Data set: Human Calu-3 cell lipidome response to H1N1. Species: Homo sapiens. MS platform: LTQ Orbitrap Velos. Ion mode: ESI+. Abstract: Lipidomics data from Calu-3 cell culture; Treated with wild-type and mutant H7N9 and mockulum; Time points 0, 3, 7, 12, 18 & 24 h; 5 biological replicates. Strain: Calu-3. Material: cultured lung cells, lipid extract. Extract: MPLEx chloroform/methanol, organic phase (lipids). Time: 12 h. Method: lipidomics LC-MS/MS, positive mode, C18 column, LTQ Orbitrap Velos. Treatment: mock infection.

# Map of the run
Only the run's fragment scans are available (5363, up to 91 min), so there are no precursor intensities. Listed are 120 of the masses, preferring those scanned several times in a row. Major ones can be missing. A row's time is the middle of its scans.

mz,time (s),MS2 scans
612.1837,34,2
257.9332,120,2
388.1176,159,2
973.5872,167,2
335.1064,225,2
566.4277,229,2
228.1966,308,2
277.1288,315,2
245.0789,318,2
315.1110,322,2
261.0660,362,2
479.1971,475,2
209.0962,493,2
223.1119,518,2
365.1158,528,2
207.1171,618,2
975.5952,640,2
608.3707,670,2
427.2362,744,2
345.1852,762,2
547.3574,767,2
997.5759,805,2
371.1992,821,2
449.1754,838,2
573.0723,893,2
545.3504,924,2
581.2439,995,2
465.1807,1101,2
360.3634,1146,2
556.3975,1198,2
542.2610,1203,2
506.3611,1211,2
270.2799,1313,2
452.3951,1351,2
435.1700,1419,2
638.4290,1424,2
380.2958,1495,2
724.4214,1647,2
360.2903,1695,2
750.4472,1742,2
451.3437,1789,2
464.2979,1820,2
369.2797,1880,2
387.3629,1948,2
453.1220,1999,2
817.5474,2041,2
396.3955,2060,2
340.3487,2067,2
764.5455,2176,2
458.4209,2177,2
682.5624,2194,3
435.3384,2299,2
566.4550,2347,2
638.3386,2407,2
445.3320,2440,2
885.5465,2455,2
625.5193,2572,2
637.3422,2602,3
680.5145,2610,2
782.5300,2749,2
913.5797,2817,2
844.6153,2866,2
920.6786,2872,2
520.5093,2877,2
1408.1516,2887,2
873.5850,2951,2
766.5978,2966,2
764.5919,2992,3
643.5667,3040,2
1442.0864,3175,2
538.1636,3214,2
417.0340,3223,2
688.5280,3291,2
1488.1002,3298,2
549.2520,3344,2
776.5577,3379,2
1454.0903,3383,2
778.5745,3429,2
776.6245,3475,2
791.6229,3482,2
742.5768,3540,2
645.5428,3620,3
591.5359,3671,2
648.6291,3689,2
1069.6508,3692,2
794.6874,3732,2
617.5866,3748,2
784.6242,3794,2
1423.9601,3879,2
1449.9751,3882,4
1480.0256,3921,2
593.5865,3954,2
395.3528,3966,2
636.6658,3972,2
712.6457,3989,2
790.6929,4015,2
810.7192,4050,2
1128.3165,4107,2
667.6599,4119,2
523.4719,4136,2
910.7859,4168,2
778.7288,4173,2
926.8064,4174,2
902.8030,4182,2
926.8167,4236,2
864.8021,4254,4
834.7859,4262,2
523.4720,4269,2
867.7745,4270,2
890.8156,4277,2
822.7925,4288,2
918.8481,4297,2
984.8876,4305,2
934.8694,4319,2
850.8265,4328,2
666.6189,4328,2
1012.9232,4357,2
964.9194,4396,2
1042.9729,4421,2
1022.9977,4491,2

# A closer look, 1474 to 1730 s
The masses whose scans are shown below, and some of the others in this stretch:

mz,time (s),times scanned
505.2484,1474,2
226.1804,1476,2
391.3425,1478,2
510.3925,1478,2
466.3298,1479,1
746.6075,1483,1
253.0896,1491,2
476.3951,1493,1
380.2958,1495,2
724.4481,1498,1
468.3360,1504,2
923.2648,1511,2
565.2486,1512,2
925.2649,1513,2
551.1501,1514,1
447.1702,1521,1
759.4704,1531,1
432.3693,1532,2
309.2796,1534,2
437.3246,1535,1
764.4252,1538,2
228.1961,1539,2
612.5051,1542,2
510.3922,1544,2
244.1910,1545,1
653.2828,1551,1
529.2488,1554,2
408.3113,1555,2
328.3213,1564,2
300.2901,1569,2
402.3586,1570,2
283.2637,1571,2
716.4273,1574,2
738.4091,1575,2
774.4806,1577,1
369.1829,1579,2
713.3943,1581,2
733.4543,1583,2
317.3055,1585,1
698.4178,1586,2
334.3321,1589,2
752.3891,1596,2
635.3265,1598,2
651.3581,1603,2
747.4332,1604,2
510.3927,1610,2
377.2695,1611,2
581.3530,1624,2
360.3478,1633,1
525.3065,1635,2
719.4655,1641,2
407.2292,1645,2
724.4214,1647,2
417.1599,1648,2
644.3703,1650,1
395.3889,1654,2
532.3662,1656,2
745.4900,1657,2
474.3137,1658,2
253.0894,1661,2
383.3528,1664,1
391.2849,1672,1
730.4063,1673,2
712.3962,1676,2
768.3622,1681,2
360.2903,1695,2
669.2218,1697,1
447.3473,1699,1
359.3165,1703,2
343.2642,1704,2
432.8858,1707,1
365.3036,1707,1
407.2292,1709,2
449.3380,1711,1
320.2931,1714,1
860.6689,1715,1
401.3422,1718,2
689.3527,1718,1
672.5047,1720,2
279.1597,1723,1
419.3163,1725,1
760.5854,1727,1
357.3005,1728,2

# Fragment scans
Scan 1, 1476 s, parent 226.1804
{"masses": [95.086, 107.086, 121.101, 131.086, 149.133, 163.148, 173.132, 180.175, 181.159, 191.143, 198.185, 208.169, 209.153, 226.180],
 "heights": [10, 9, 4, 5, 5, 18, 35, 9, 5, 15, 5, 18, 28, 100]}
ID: The ion is C13H24NO2+. (p = 1.00)

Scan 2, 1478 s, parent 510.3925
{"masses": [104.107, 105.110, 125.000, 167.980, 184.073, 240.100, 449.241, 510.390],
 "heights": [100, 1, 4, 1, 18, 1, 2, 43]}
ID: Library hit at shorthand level: LPC O-18:0 | C26H56NO6P | [M+H]+. The spectrum gives chain length, not branching or attachment site.

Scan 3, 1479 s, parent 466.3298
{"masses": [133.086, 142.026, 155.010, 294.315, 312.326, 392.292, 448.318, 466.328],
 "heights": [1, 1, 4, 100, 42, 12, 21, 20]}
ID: Ion C23H49NO6P+, likely [M+H]+ of C23H48NO6P; structure open. (p = 0.98)

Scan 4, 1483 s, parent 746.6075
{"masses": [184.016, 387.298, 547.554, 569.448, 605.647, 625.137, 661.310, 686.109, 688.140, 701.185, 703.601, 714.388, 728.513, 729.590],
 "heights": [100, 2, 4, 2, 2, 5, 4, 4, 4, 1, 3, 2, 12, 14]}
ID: Ion formula probably C42H85NO7P+. (p = 0.53)

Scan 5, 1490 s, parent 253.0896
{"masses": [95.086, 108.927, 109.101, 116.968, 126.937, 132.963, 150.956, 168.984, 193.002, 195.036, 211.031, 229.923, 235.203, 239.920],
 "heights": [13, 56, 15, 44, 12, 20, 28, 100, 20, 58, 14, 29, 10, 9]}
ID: By mass alone: 109.101 C8H13+, 95.086 C7H11+.

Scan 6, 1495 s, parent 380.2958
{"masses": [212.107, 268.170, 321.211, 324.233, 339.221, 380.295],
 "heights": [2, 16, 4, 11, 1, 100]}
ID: Ion C26H38NO+, likely [M+H]+ of C26H37NO; structure open. (p = 0.91).
Chance of each structure for C26H37NO [M+H]+:
  2-phenyl-N-(2,4,6-tritert-butylphenyl)acetamide, CC(C)(C)c1cc(C(C)(C)C)c(NC(=O)Cc2ccccc2)c(C(C)(C)C)c1: 0.22
  Cc1ccc(C(=O)Nc2c(C(C)(C)C)cc(C(C)(C)C)cc2C(C)(C)C)cc1 (in silico): 0.04
  none of these: 0.74

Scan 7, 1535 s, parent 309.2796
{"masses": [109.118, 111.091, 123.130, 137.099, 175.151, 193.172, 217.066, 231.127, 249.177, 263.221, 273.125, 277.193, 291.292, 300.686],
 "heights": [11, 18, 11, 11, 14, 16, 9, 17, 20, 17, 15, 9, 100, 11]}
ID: Ion formula probably C20H37O2+.

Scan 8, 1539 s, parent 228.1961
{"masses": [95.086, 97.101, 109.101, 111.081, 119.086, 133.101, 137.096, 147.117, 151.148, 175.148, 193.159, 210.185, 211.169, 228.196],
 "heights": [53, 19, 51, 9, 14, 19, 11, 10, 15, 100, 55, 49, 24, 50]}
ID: The ion is C13H26NO2+. (p = 1.00) Likely class: Fatty Acyls.

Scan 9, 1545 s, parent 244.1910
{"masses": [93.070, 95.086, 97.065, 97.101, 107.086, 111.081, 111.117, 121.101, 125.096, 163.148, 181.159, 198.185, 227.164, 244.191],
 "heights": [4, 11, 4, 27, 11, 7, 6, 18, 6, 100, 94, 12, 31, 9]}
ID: The ion is C13H26NO3+. (p = 1.00)

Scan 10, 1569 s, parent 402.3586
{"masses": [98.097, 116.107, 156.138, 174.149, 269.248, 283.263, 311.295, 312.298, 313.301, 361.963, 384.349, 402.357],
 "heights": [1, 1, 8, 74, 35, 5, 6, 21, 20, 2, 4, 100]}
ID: Ion C23H48NO4+, likely [M+H]+ of C23H47NO4; structure open. (p = 0.94)

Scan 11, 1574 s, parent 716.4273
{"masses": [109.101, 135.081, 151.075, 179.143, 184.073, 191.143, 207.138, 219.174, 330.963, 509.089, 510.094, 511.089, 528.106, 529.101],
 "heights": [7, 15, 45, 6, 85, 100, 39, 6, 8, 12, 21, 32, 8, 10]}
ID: Level 3: PC 32:9 | C40H62NO8P | [M+H]+. Sum composition; the individual chains are not resolved.

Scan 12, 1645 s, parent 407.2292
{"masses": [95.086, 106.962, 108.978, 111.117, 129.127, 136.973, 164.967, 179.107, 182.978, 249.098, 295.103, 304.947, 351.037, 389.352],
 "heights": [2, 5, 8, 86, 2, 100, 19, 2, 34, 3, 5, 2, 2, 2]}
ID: Ion C20H39O4S2+, likely [M+H]+ of C20H38O4S2; structure open. (p = 0.97).
Chance of each structure for C20H38O4S2 [M+H]+:
  CCCCC(CC)COC(=O)CSSCC(=O)OCC(CC)CCCC: 0.14
  CC(C)CCCCCOC(=O)CSSCC(=O)OCCCCCC(C)C: 0.12
  octyl 2-[(2-octoxy-2-oxoethyl)disulfanyl]acetate, CCCCCCCCOC(=O)CSSCC(=O)OCCCCCCCC: 0.06
  none of these: 0.68

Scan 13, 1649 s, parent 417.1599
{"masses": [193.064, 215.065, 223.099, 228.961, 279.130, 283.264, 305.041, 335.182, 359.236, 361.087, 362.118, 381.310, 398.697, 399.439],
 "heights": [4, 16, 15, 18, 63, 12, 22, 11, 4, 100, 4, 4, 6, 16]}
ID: Ion formula probably C19H31O6P2+. A better scan would help confirm this. Much of the strong signal is not assigned to this ion.

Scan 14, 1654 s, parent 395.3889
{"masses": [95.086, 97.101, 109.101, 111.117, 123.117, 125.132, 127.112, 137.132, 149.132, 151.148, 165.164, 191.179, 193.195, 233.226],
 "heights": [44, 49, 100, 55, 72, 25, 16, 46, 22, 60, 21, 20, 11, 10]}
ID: Ion C26H51O2+, likely [M+H]+ of C26H50O2; structure open. (p = 0.81)

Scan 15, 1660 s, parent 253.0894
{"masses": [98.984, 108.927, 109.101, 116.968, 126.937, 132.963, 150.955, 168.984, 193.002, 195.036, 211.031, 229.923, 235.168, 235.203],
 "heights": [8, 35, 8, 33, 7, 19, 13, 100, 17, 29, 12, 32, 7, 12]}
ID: By mass alone: 109.101 C8H13+.

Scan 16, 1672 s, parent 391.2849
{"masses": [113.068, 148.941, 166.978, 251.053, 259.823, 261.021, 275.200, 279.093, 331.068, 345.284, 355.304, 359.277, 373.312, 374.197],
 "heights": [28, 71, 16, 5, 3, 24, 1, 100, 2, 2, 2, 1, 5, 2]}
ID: Ion formula probably C24H39O4+. A better scan would help confirm this. Much of the strong signal is not assigned to this ion.

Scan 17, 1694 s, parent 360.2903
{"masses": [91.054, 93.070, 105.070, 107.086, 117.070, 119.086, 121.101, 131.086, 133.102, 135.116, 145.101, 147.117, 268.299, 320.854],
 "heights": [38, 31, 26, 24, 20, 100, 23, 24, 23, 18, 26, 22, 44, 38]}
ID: The ion is C23H38NO2+. (p = 0.94)

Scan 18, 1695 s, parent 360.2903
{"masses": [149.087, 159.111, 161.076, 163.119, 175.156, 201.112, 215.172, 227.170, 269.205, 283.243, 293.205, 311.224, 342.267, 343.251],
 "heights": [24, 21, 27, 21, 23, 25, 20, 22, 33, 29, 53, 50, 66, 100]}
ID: Ion formula probably C23H38NO2+. Much of the strong signal is not assigned to this ion.

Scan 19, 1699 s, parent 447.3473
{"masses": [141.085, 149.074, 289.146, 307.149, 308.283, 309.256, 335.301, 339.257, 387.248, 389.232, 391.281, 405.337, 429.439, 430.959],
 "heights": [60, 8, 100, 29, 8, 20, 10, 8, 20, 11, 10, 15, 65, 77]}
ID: Mass differences fit C2H2O to 405.337. Ion formula probably C28H47O4+. Much of the strong signal is not assigned to this ion.

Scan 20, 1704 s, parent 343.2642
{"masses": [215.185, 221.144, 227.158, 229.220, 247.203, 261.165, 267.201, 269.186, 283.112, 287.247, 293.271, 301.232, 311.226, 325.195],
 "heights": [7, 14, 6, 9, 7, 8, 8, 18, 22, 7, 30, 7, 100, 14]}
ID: The ion is C23H35O2+. A better scan would help confirm this. Much of the strong signal is not assigned to this ion.

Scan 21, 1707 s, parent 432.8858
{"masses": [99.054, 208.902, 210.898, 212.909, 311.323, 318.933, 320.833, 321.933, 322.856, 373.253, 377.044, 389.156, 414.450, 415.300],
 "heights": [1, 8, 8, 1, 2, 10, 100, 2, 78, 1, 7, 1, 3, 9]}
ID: Likely inorganic or metal-containing ion. (p = 0.65)

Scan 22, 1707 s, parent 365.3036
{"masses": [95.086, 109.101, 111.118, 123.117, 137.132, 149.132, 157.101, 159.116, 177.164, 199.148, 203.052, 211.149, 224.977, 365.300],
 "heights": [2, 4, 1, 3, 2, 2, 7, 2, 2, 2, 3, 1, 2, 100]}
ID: By mass alone: 159.116 C12H15+, 157.101 C12H13+, 149.132 C11H17+, 123.117 C9H15+, 109.101 C8H13+.

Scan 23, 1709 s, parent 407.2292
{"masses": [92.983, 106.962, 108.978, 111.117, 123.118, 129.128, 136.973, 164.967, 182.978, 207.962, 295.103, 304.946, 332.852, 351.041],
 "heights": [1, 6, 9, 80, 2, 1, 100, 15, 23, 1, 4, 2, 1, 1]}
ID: Ion C20H39O4S2+, likely [M+H]+ of C20H38O4S2; structure open. (p = 0.97).
Chance of each structure for C20H38O4S2 [M+H]+:
  CCCCC(CC)COC(=O)CSSCC(=O)OCC(CC)CCCC: 0.14
  CC(C)CCCCCOC(=O)CSSCC(=O)OCCCCCC(C)C: 0.12
  octyl 2-[(2-octoxy-2-oxoethyl)disulfanyl]acetate, CCCCCCCCOC(=O)CSSCC(=O)OCCCCCCCC: 0.06
  none of these: 0.68

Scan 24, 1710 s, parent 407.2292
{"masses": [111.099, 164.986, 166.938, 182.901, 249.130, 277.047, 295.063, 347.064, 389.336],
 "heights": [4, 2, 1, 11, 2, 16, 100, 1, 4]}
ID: The ion is C20H39O4S2+. A better scan would help confirm this. Much of the strong signal is not assigned to this ion.

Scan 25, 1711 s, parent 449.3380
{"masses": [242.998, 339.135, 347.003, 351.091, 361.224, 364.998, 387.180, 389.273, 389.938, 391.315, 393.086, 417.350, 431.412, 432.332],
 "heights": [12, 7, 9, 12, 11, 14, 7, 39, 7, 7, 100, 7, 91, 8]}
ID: Ion formula probably C26H45N2O4+. A better scan would help confirm this. Much of the strong signal is not assigned to this ion.

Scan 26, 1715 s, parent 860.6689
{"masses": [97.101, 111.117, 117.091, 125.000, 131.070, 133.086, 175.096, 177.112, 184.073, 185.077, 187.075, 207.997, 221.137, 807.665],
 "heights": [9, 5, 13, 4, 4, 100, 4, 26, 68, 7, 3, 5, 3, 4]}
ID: By mass alone: 133.086 C6H13O3+, 117.091 C6H13O2+, 111.117 C8H15+, 97.101 C7H13+. Often a marker: 133.086 (polyethylene glycol unit); isomers are possible.

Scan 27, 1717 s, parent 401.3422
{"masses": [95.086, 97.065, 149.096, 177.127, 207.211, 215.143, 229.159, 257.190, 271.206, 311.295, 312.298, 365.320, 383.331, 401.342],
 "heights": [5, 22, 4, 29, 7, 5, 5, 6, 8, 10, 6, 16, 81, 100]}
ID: Tentative: 7-alpha-hydroxy-4-cholesten-3-one (C27H44O2, [M+H]+), CC(C)CCCC(C)C1CCC2C3C(O)CC4=CC(=O)CCC4(C)C3CCC12C, or a close isomer. The spectrum does not separate it from 7alpha-Hydroxy-4-cholesten-3-one (CC(C)CCCC(C)C1CCC2C3C(O)C=C4CC(=O)CCC4(C)C3CCC12C).

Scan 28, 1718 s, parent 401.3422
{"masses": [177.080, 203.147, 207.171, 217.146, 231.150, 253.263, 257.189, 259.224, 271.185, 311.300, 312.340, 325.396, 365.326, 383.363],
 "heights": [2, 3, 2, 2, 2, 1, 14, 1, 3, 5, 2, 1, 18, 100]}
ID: The ion is C27H45O2+. A better scan would help confirm this. Much of the strong signal is not assigned to this ion.

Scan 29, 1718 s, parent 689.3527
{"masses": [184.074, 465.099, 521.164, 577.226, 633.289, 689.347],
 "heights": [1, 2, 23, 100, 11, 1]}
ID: Mass differences fit C4H8 to 633.289. Tentative formulas, best first: C30H58O15P+, score 0.13.

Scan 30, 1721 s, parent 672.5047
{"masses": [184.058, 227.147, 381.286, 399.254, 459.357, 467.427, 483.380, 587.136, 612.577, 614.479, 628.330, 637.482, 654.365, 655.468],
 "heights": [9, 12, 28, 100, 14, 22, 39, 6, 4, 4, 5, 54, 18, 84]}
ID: The ion is C37H70NO9+. A better scan would help confirm this.

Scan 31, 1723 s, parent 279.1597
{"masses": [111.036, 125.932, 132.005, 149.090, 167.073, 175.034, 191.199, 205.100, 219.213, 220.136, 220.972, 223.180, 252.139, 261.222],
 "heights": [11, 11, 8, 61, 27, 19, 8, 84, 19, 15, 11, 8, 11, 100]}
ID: The ion is C16H23O4+. A better scan would help confirm this.

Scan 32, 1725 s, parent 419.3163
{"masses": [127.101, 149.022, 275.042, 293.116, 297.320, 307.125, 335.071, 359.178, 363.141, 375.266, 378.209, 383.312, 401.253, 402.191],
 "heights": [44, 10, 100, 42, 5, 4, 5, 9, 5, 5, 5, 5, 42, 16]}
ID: The ion is C26H43O4+. A better scan would help confirm this. Much of the strong signal is not assigned to this ion.

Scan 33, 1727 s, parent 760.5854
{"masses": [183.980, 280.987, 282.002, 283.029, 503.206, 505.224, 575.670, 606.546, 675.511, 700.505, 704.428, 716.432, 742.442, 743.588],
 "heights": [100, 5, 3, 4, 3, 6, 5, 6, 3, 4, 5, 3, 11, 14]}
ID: The ion is C42H83NO8P+. (p = 0.96)

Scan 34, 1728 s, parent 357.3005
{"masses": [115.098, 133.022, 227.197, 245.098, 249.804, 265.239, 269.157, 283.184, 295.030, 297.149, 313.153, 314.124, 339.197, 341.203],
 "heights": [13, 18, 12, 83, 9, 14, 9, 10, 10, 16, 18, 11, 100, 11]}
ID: Ion formula probably C21H41O4+. A better scan would help confirm this.

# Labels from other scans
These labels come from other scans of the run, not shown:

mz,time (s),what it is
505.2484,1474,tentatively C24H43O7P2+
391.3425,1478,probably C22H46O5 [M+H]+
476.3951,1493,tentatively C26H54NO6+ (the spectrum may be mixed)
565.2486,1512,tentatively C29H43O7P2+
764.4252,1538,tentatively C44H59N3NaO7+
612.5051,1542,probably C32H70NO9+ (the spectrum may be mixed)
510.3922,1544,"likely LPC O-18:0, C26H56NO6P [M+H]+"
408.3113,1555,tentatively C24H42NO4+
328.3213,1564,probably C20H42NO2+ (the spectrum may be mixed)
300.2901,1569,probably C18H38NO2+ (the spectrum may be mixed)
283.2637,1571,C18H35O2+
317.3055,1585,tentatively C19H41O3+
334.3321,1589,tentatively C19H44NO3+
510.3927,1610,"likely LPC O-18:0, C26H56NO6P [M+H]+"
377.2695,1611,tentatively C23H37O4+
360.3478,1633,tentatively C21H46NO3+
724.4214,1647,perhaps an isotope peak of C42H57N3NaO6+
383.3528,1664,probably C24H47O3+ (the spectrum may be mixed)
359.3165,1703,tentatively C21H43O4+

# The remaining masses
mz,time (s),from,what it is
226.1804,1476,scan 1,C13H24NO2+
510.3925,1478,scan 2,"putatively LPC O-18:0, C26H56NO6P [M+H]+"
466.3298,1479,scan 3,probably C23H48NO6P [M+H]+
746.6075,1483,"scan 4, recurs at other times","tentatively C42H85NO7P+ (perhaps background, or a peak's tail)"
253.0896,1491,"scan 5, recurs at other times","no label (perhaps background, or a peak's tail)"
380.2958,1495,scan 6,probably C26H37NO [M+H]+
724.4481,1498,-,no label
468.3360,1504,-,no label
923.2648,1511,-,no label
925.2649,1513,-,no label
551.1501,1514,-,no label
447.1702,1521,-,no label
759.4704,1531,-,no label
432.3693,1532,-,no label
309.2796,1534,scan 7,tentatively C20H37O2+
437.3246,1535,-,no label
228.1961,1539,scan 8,C13H26NO2+
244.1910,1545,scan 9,C13H26NO3+
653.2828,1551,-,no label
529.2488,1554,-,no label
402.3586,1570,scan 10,probably C23H47NO4 [M+H]+
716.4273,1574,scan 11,"PC 32:9, C40H62NO8P [M+H]+"
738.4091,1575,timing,probably [M+Na]+ of the molecule that gives 716.4273 (PC 32:9)
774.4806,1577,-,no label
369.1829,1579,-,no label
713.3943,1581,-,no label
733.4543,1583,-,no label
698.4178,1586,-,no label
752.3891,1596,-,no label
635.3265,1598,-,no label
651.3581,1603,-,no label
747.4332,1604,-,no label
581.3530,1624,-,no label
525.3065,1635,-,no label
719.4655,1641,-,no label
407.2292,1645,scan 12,probably C20H38O4S2 [M+H]+
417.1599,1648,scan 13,tentatively C19H31O6P2+ (the spectrum may be mixed)
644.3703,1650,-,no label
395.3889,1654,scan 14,probably C26H50O2 [M+H]+
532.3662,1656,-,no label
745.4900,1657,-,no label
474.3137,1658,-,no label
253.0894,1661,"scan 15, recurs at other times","no label (perhaps background, or a peak's tail)"
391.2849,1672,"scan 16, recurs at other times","tentatively C24H39O4+ (the spectrum may be mixed) (perhaps background, or a peak's tail)"
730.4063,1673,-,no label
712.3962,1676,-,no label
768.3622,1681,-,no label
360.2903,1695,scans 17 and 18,C23H38NO2+
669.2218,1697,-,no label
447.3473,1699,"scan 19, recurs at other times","tentatively C28H47O4+ (the spectrum may be mixed) (perhaps background, or a peak's tail)"
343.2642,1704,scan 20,probably C23H35O2+ (the spectrum may be mixed)
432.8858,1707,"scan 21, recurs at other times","probably an inorganic or metal-containing ion (perhaps background, or a peak's tail)"
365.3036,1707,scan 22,no label
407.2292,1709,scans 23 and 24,probably C20H38O4S2 [M+H]+
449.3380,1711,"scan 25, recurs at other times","tentatively C26H45N2O4+ (the spectrum may be mixed) (perhaps background, or a peak's tail)"
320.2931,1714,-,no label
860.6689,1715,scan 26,no label
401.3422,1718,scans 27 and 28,"tentatively 7-alpha-hydroxy-4-cholesten-3-one or an isomer, C27H44O2 [M+H]+"
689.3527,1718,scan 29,no label
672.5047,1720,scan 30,probably C37H70NO9+
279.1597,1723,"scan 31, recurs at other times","probably C16H23O4+ (perhaps background, or a peak's tail)"
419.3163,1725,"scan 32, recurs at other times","probably C26H43O4+ (the spectrum may be mixed) (perhaps background, or a peak's tail)"
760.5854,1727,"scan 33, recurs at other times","C42H83NO8P+ (perhaps background, or a peak's tail)"
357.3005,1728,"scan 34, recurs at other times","tentatively C21H41O4+ (perhaps background, or a peak's tail)"

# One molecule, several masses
- At 1574 s, 2 masses probably come from one molecule, PC 32:9 (C40H62NO8P): 716.4273 [M+H]+ and 738.4091 [M+Na]+.